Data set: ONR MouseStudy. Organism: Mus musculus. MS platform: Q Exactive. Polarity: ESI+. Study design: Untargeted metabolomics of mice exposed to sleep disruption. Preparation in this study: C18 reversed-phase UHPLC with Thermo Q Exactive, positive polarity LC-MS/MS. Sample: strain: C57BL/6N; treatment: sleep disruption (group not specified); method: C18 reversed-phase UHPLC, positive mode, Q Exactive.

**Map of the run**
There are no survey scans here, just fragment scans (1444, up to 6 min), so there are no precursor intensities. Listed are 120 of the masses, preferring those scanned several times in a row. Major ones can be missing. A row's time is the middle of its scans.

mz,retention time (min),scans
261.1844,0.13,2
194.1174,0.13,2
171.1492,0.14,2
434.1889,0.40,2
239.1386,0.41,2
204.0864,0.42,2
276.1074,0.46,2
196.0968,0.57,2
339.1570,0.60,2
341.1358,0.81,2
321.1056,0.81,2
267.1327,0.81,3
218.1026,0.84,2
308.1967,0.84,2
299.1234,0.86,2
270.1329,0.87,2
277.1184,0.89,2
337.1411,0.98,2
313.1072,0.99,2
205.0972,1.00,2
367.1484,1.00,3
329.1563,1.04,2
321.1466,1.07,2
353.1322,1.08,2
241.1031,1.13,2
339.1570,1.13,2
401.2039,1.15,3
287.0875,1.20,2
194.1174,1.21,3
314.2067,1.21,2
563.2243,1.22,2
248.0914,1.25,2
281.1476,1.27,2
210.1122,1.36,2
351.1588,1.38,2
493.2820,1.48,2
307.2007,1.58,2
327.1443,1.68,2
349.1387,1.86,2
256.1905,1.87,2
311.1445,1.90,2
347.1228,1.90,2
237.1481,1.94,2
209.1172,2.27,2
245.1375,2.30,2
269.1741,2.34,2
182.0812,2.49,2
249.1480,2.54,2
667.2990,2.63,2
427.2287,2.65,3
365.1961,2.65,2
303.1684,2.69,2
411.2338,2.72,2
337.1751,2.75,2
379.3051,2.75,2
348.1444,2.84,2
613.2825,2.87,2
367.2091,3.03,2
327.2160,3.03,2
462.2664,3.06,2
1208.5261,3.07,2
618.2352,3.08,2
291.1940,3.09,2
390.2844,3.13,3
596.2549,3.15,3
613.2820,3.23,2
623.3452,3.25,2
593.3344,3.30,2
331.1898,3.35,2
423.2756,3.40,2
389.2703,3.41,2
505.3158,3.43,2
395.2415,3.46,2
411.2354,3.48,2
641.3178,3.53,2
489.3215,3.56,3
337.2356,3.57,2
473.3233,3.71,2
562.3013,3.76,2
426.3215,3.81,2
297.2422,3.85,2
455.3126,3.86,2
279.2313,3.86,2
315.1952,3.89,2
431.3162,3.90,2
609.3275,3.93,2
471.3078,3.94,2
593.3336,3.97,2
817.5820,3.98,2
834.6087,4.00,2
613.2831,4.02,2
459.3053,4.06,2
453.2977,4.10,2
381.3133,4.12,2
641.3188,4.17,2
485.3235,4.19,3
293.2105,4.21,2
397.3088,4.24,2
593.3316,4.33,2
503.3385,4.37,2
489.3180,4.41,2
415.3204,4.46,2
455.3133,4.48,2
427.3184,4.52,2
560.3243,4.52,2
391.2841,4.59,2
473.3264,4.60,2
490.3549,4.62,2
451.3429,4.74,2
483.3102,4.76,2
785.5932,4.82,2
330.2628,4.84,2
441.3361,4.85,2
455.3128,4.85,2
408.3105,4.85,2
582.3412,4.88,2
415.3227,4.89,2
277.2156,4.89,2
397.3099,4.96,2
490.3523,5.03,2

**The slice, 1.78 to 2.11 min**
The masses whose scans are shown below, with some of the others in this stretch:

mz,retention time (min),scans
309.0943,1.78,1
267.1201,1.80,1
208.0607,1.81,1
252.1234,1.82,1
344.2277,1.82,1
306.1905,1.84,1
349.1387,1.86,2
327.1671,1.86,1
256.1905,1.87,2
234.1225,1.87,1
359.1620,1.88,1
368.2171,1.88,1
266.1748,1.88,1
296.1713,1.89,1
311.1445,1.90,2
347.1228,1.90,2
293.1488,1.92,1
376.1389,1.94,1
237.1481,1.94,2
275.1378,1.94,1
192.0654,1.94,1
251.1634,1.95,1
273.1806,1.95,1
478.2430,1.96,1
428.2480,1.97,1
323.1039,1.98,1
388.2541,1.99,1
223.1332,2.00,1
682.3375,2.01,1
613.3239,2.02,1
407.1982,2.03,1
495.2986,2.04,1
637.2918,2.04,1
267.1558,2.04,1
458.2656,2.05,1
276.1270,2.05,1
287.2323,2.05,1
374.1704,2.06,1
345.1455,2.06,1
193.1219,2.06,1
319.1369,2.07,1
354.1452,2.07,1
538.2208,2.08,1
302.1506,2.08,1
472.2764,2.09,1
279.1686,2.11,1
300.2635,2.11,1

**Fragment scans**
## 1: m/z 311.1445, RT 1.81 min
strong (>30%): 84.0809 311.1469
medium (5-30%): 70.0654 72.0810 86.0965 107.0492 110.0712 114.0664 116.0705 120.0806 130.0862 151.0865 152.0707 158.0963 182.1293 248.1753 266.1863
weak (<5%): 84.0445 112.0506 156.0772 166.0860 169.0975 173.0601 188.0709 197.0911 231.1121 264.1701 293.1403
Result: By mass alone: 158.0963 C11H12N+, 120.0806 C8H10N+, 116.0705 C5H10NO2+, 86.0965 C5H12N+, 84.0809 C5H10N+, 84.0445 C4H6NO+, 72.0810 C4H10N+, 70.0654 C4H8N+.

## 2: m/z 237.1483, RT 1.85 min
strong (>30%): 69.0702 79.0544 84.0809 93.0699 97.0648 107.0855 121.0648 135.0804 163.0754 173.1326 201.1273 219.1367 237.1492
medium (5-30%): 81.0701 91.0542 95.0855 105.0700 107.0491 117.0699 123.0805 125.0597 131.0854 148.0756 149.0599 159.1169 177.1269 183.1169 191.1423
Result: Losses from the precursor: H2O to 219.1367, 2 H2O to 201.1273, 3 H2O to 183.1169, CH2O2 + H2O to 173.1326. By mass alone: 173.1326 C13H17+, 159.1169 C12H15+, 131.0854 C10H11+, 117.0699 C9H9+, 107.0855 C8H11+, 105.0700 C8H9+, 95.0855 C7H11+, 93.0699 C7H9+, 91.0542 C7H7+, 84.0809 C5H10N+, 81.0701 C6H9+, 79.0544 C6H7+, 69.0702 C5H9+.

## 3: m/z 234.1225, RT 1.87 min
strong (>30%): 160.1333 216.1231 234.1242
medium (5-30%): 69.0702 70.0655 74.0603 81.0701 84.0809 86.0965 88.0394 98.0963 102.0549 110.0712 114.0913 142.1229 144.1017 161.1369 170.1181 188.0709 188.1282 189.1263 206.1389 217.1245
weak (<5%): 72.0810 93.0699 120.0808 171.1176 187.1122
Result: Tentative composition C12H16N3O2+. This scan alone may not settle the call. Some main peaks are unassigned, so the spectrum may be mixed.

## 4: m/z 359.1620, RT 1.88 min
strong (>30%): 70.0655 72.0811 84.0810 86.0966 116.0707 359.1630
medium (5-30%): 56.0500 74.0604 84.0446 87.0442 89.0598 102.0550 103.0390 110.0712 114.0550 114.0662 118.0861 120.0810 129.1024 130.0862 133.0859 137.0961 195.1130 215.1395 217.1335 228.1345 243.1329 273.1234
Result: Tentative composition C19H23N2O5+. This ion alone may not settle the call.
Peaks: 359.1630 C19H23N2O5+ (precursor); 273.1234 C15H17N2O3+; 243.1329 C11H19N2O4+; 217.1335 C13H17N2O+; 195.1130 C10H15N2O2+; 137.0961 C9H13O+; 130.0862 C6H12NO2+; 129.1024 C6H13N2O+; 120.0810 C8H10N+; 118.0861 C5H12NO2+; 116.0707 C5H10NO2+; 114.0550 C5H8NO2+; 103.0390 C4H7O3+; 102.0550 C4H8NO2+; 87.0442 C4H7O2+; 86.0966 C5H12N+; 84.0810 C5H10N+; 84.0446 C4H6NO+; 74.0604 C3H8NO+; 72.0811 C4H10N+; 70.0655 C4H8N+; 56.0500 C3H6N+

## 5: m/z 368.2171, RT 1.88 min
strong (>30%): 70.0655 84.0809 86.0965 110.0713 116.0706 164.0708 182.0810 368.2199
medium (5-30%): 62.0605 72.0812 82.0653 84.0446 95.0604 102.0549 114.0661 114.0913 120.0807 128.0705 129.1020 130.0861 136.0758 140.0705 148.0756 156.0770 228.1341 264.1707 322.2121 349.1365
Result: Tentative composition C18H30N3O5+. This ion alone may not settle the call.
Peaks: 368.2199 C18H30N3O5+ (precursor); 322.2121 C17H28N3O3+; 264.1707 C14H22N3O2+; 228.1341 C10H18N3O3+; 182.0810 C9H12NO3+; 164.0708 C9H10NO2+; 156.0770 C6H10N3O2+; 148.0756 C9H10NO+; 140.0705 C7H10NO2+; 136.0758 C8H10NO+; 130.0861 C6H12NO2+; 129.1020 C6H13N2O+; 128.0705 C6H10NO2+; 120.0807 C8H10N+; 116.0706 C5H10NO2+; 114.0913 C6H12NO+; 114.0661 C4H8N3O+; 110.0713 C5H8N3+; 102.0549 C4H8NO2+; 95.0604 C5H7N2+; 86.0965 C5H12N+; 84.0809 C5H10N+; 84.0446 C4H6NO+; 82.0653 C5H8N+; 72.0812 C4H10N+; 70.0655 C4H8N+; 62.0605 C2H8NO+

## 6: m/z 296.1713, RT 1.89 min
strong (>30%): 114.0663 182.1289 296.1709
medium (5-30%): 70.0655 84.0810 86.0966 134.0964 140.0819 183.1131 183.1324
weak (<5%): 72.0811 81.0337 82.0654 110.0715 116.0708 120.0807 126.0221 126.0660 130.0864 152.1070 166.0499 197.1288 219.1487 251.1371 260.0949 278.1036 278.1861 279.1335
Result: By mass alone: 134.0964 C9H12N+, 86.0966 C5H12N+, 84.0810 C5H10N+, 70.0655 C4H8N+. Formula candidates: C12H26NO7+, score 0.10.

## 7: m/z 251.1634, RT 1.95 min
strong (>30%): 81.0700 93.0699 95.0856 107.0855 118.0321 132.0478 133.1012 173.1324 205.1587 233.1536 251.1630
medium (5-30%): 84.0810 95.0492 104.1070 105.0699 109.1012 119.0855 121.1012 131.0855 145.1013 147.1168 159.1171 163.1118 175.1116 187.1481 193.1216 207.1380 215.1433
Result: Losses from the precursor: H2O to 233.1536, 2 H2O to 215.1433, CH2O2 to 205.1587, CH2O2 + H2O to 187.1481. By mass alone: 173.1324 C13H17+, 159.1171 C12H15+, 147.1168 C11H15+, 145.1013 C11H13+, 131.0855 C10H11+, 119.0855 C9H11+, 109.1012 C8H13+, 107.0855 C8H11+, 105.0699 C8H9+, 104.1070 C5H14NO+, 95.0856 C7H11+, 93.0699 C7H9+, 84.0810 C5H10N+, 81.0700 C6H9+.

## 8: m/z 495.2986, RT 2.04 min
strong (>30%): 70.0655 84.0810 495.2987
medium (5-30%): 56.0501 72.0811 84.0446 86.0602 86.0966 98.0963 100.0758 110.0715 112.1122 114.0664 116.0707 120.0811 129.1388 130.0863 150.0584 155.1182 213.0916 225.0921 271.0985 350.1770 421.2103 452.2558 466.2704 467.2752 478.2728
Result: Likely formula C28H38N4O4 ([M+H]+, ion C28H39N4O4+).
Peaks: 495.2987 C28H39N4O4+ (precursor); 478.2728 C28H36N3O4+; 466.2704 C27H36N3O4+; 452.2558 C26H34N3O4+; 421.2103 C25H29N2O4+; 350.1770 C22H24NO3+; 225.0921 C15H13O2+; 213.0916 C14H13O2+; 155.1182 C8H15N2O+; 130.0863 C6H12NO2+; 129.1388 C7H17N2+; 120.0811 C8H10N+; 116.0707 C5H10NO2+; 114.0664 C4H8N3O+; 112.1122 C7H14N+; 110.0715 C5H8N3+; 100.0758 C5H10NO+; 98.0963 C6H12N+; 86.0966 C5H12N+; 86.0602 C4H8NO+; 84.0810 C5H10N+; 84.0446 C4H6NO+; 72.0811 C4H10N+; 70.0655 C4H8N+; 56.0501 C3H6N+
Chance of each structure for C28H38N4O4 [M+H]+: 17% O=C1CC2NCCCNCCCCN(CCCN1)C(=O)CCc1ccc(O)c(c1)Oc1ccc2cc1 (in silico); 83% not listed

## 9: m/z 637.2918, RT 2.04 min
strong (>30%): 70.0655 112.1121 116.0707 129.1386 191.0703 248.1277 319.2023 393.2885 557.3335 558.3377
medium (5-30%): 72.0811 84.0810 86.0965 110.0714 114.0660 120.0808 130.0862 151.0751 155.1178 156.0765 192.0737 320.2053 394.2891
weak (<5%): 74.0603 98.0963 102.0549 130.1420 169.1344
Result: By mass alone: 129.1386 C7H17N2+, 120.0808 C8H10N+, 116.0707 C5H10NO2+, 112.1121 C7H14N+, 86.0965 C5H12N+, 84.0810 C5H10N+, 72.0811 C4H10N+, 70.0655 C4H8N+.

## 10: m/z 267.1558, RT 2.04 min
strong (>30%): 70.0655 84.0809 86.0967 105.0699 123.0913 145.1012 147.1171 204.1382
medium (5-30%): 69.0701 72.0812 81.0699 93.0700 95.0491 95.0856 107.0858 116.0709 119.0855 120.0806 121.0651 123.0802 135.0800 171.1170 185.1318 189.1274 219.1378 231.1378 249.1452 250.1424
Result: Losses from the precursor: H2O to 249.1452. By mass alone: 120.0806 C8H10N+, 116.0709 C5H10NO2+, 95.0856 C7H11+, 86.0967 C5H12N+, 84.0809 C5H10N+, 81.0699 C6H9+, 72.0812 C4H10N+, 70.0655 C4H8N+, 69.0701 C5H9+.

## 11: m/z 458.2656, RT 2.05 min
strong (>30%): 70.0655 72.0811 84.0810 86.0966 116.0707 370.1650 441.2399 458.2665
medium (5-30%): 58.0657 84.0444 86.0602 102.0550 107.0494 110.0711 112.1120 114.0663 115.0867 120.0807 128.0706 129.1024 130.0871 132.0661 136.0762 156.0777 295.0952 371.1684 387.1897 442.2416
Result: Likely formula C25H35N3O5 ([M+H]+, ion C25H36N3O5+). This scan alone may not settle the call.
Peaks: 458.2665 C25H36N3O5+ (precursor); 441.2399 C25H33N2O5+; 387.1897 C21H27N2O5+; 370.1650 C21H24NO5+; 156.0777 C6H10N3O2+; 136.0762 C8H10NO+; 132.0661 C5H10NO3+; 130.0871 C6H12NO2+; 129.1024 C6H13N2O+; 128.0706 C6H10NO2+; 120.0807 C8H10N+; 116.0707 C5H10NO2+; 115.0867 C5H11N2O+; 114.0663 C4H8N3O+; 112.1120 C7H14N+; 110.0711 C5H8N3+; 107.0494 C7H7O+; 102.0550 C4H8NO2+; 86.0966 C5H12N+; 86.0602 C4H8NO+; 84.0810 C5H10N+; 84.0444 C4H6NO+; 72.0811 C4H10N+; 70.0655 C4H8N+; 58.0657 C3H8N+

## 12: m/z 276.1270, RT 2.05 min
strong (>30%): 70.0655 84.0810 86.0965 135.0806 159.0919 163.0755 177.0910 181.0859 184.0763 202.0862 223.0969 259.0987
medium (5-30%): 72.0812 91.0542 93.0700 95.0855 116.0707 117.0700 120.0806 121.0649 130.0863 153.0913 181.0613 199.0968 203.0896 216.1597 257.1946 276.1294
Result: By mass alone: 120.0806 C8H10N+, 117.0700 C9H9+, 116.0707 C5H10NO2+, 95.0855 C7H11+, 93.0700 C7H9+, 91.0542 C7H7+, 86.0965 C5H12N+, 84.0810 C5H10N+, 72.0812 C4H10N+, 70.0655 C4H8N+.

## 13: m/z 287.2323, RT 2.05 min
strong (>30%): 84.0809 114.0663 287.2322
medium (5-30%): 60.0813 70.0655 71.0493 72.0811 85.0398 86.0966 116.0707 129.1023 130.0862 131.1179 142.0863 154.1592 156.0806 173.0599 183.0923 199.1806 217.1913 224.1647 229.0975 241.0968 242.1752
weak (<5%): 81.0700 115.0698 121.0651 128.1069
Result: Tentative composition C15H31N2O3+. This scan alone may not settle the call.
Peaks: 287.2322 C15H31N2O3+ (precursor); 242.1752 C13H24NO3+; 224.1647 C13H22NO2+; 217.1913 C11H25N2O2+; 199.1806 C11H23N2O+; 154.1592 C10H20N+; 142.0863 C7H12NO2+; 131.1179 C6H15N2O+; 130.0862 C6H12NO2+; 129.1023 C6H13N2O+; 128.1069 C7H14NO+; 121.0651 C8H9O+; 86.0966 C5H12N+; 85.0398 C3H5N2O+; 84.0809 C5H10N+; 81.0700 C6H9+; 72.0811 C4H10N+; 71.0493 C4H7O+; 70.0655 C4H8N+; 60.0813 C3H10N+

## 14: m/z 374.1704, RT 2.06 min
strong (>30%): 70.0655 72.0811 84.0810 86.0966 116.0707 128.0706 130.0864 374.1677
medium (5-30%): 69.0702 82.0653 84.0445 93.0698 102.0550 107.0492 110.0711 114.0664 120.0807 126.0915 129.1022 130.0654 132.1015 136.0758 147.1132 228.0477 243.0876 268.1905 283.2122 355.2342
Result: Tentative composition C17H25N3NaO5+. This ion alone may not settle the call.
Peaks: 374.1677 C17H25N3NaO5+ (precursor); 136.0758 C8H10NO+; 132.1015 C6H14NO2+; 130.0864 C6H12NO2+; 130.0654 C9H8N+; 129.1022 C6H13N2O+; 128.0706 C6H10NO2+; 126.0915 C7H12NO+; 120.0807 C8H10N+; 116.0707 C5H10NO2+; 114.0664 C4H8N3O+; 110.0711 C5H8N3+; 107.0492 C7H7O+; 102.0550 C4H8NO2+; 93.0698 C7H9+; 86.0966 C5H12N+; 84.0810 C5H10N+; 84.0445 C4H6NO+; 82.0653 C5H8N+; 72.0811 C4H10N+; 70.0655 C4H8N+; 69.0702 C5H9+

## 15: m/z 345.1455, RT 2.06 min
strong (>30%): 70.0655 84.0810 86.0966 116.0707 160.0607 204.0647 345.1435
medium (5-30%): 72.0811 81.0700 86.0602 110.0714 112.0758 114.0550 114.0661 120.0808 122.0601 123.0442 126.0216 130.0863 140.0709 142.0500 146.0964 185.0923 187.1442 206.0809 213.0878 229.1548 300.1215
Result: Formula candidates: C18H21N2O5+, score 0.58. Top candidate: [M+H]+ of C18H20N2O5. Under C18H21N2O5+: fragment formulas: 300.1215 C17H18NO4+, 213.0878 C9H13N2O4+, 206.0809 C11H12NO3+, 204.0647 C11H10NO3+, 185.0923 C8H13N2O3+, 160.0607 C6H10NO4+, 146.0964 C10H12N+, 142.0500 C6H8NO3+, 140.0709 C7H10NO2+, 130.0863 C6H12NO2+, 123.0442 C7H7O2+, 122.0601 C7H8NO+, 120.0808 C8H10N+, 116.0707 C5H10NO2+, 114.0550 C5H8NO2+, 112.0758 C6H10NO+, 86.0966 C5H12N+, 86.0602 C4H8NO+, 84.0810 C5H10N+, 81.0700 C6H9+, 72.0811 C4H10N+, 70.0655 C4H8N+.

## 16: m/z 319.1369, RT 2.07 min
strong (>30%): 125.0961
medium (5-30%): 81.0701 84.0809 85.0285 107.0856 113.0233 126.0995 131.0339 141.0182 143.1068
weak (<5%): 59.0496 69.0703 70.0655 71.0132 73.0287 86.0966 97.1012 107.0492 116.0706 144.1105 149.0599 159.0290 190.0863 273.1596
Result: Losses from the precursor: C6H8O6 to 143.1068. By mass alone: 113.0233 C5H5O3+, 107.0856 C8H11+, 85.0285 C4H5O2+, 84.0809 C5H10N+, 81.0701 C6H9+.

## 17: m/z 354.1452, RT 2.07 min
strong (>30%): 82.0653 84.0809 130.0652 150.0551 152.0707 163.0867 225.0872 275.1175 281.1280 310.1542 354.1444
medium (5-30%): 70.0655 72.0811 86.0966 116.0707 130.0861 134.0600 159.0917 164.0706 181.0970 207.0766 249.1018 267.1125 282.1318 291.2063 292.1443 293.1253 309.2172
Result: Tentatively Cc1ncc(CO)c(C2NC(C(=O)O)Cc3c2[nH]c2ccccc32)c1O (C19H19N3O4, [M+H]+).
Peaks: 354.1444 C19H20N3O4+ (precursor); 310.1542 C18H20N3O2+; 292.1443 C18H18N3O+; 281.1280 C17H17N2O2+; 275.1175 C18H15N2O+; 267.1125 C16H15N2O2+; 249.1018 C16H13N2O+; 225.0872 C10H13N2O4+; 207.0766 C10H11N2O3+; 181.0970 C9H13N2O2+; 164.0706 C9H10NO2+; 163.0867 C9H11N2O+; 159.0917 C10H11N2+; 152.0707 C8H10NO2+; 150.0551 C8H8NO2+; 134.0600 C8H8NO+; 130.0861 C6H12NO2+; 130.0652 C9H8N+; 116.0707 C5H10NO2+; 86.0966 C5H12N+; 84.0809 C5H10N+; 82.0653 C5H8N+; 72.0811 C4H10N+; 70.0655 C4H8N+
Chance of each structure for C19H19N3O4 [M+H]+: 53% Cc1ncc(CO)c(C2NC(C(=O)O)Cc3c2[nH]c2ccccc32)c1O; 47% not listed

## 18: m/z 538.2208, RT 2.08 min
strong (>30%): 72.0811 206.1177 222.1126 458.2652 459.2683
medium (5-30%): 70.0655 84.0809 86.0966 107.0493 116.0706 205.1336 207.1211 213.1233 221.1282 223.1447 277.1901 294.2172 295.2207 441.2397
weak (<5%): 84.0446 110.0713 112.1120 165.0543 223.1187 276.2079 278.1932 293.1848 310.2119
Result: Likely formula C25H35N3O8S ([M+H]+, ion C25H36N3O8S+). This scan alone may not settle the call.
Peaks: 458.2652 C25H36N3O5+; 441.2397 C25H33N2O5+; 310.2119 C16H28N3O3+; 294.2172 C16H28N3O2+; 277.1901 C16H25N2O2+; 223.1447 C12H19N2O2+; 222.1126 C12H16NO3+; 221.1282 C12H17N2O2+; 213.1233 C10H17N2O3+; 206.1177 C12H16NO2+; 205.1336 C12H17N2O+; 116.0706 C5H10NO2+; 110.0713 C5H8N3+; 107.0493 C7H7O+; 86.0966 C5H12N+; 84.0809 C5H10N+; 72.0811 C4H10N+; 70.0655 C4H8N+

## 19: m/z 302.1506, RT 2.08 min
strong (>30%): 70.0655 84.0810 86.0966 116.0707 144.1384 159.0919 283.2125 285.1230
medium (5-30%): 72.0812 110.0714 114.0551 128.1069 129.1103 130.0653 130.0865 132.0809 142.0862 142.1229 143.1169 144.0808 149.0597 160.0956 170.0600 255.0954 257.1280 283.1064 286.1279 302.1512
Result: [M+H]+ of C16H19N3O3; probably trp-pro, NC(Cc1c[nH]c2ccccc12)C(=O)N1CCCC1C(=O)O or a near isomer.
Peaks: 302.1512 C16H20N3O3+ (precursor); 285.1230 C16H17N2O3+; 257.1280 C15H17N2O2+; 170.0600 C11H8NO+; 159.0919 C10H11N2+; 149.0597 C9H9O2+; 144.0808 C10H10N+; 143.1169 C7H15N2O+; 142.1229 C8H16NO+; 142.0862 C7H12NO2+; 132.0809 C9H10N+; 130.0865 C6H12NO2+; 130.0653 C9H8N+; 128.1069 C7H14NO+; 116.0707 C5H10NO2+; 114.0551 C5H8NO2+; 110.0714 C5H8N3+; 86.0966 C5H12N+; 84.0810 C5H10N+; 72.0812 C4H10N+; 70.0655 C4H8N+

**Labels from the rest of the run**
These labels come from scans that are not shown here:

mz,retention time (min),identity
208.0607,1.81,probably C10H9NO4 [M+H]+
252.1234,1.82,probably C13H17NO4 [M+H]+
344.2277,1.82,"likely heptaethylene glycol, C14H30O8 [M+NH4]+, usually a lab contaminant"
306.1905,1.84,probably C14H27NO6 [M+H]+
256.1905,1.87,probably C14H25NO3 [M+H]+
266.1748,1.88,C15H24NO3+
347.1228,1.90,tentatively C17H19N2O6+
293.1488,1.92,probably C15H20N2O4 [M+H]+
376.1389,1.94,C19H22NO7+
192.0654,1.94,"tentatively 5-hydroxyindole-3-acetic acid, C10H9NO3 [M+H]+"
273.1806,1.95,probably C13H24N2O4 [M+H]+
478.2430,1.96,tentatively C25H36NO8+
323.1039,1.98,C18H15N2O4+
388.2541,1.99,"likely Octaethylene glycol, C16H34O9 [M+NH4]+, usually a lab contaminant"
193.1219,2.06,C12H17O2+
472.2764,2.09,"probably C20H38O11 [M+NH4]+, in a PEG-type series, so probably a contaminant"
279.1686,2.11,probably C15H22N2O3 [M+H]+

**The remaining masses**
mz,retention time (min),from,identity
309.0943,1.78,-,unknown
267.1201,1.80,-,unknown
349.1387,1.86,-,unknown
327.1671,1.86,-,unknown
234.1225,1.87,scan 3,tentatively C12H16N3O2+ (the spectrum may be mixed)
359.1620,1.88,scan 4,tentatively C19H23N2O5+
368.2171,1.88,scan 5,tentatively C18H30N3O5+
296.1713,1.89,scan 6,unknown
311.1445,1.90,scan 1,unknown
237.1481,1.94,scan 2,unknown
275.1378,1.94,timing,probably [M+H-H2O]+ of the molecule that gives 293.1488 (C15H20N2O4)
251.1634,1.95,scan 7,unknown
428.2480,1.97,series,"probably an ethoxylated polymer, one of a series 44.026 Da apart in neutral mass"
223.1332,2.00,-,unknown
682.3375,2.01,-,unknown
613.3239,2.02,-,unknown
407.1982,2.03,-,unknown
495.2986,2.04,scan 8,probably C28H38N4O4 [M+H]+
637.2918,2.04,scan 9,unknown
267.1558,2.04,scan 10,unknown
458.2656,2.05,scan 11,probably C25H35N3O5 [M+H]+
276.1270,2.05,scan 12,unknown
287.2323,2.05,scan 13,tentatively C15H31N2O3+
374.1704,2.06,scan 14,tentatively C17H25N3NaO5+
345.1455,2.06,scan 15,unknown
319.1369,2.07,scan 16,unknown
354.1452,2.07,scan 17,"tentatively Cc1ncc(CO)c(C2NC(C(=O)O)Cc3c2[nH]c2ccccc32)c1O, C19H19N3O4 [M+H]+"
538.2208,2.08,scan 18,probably C25H35N3O8S [M+H]+
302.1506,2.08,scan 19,"likely trp-pro or an isomer, C16H19N3O3 [M+H]+"
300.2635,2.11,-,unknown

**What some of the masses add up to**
- At 1.92 min, 2 masses probably come from one molecule, C15H20N2O4: 293.1488 [M+H]+ and 275.1378 [M+H-H2O]+.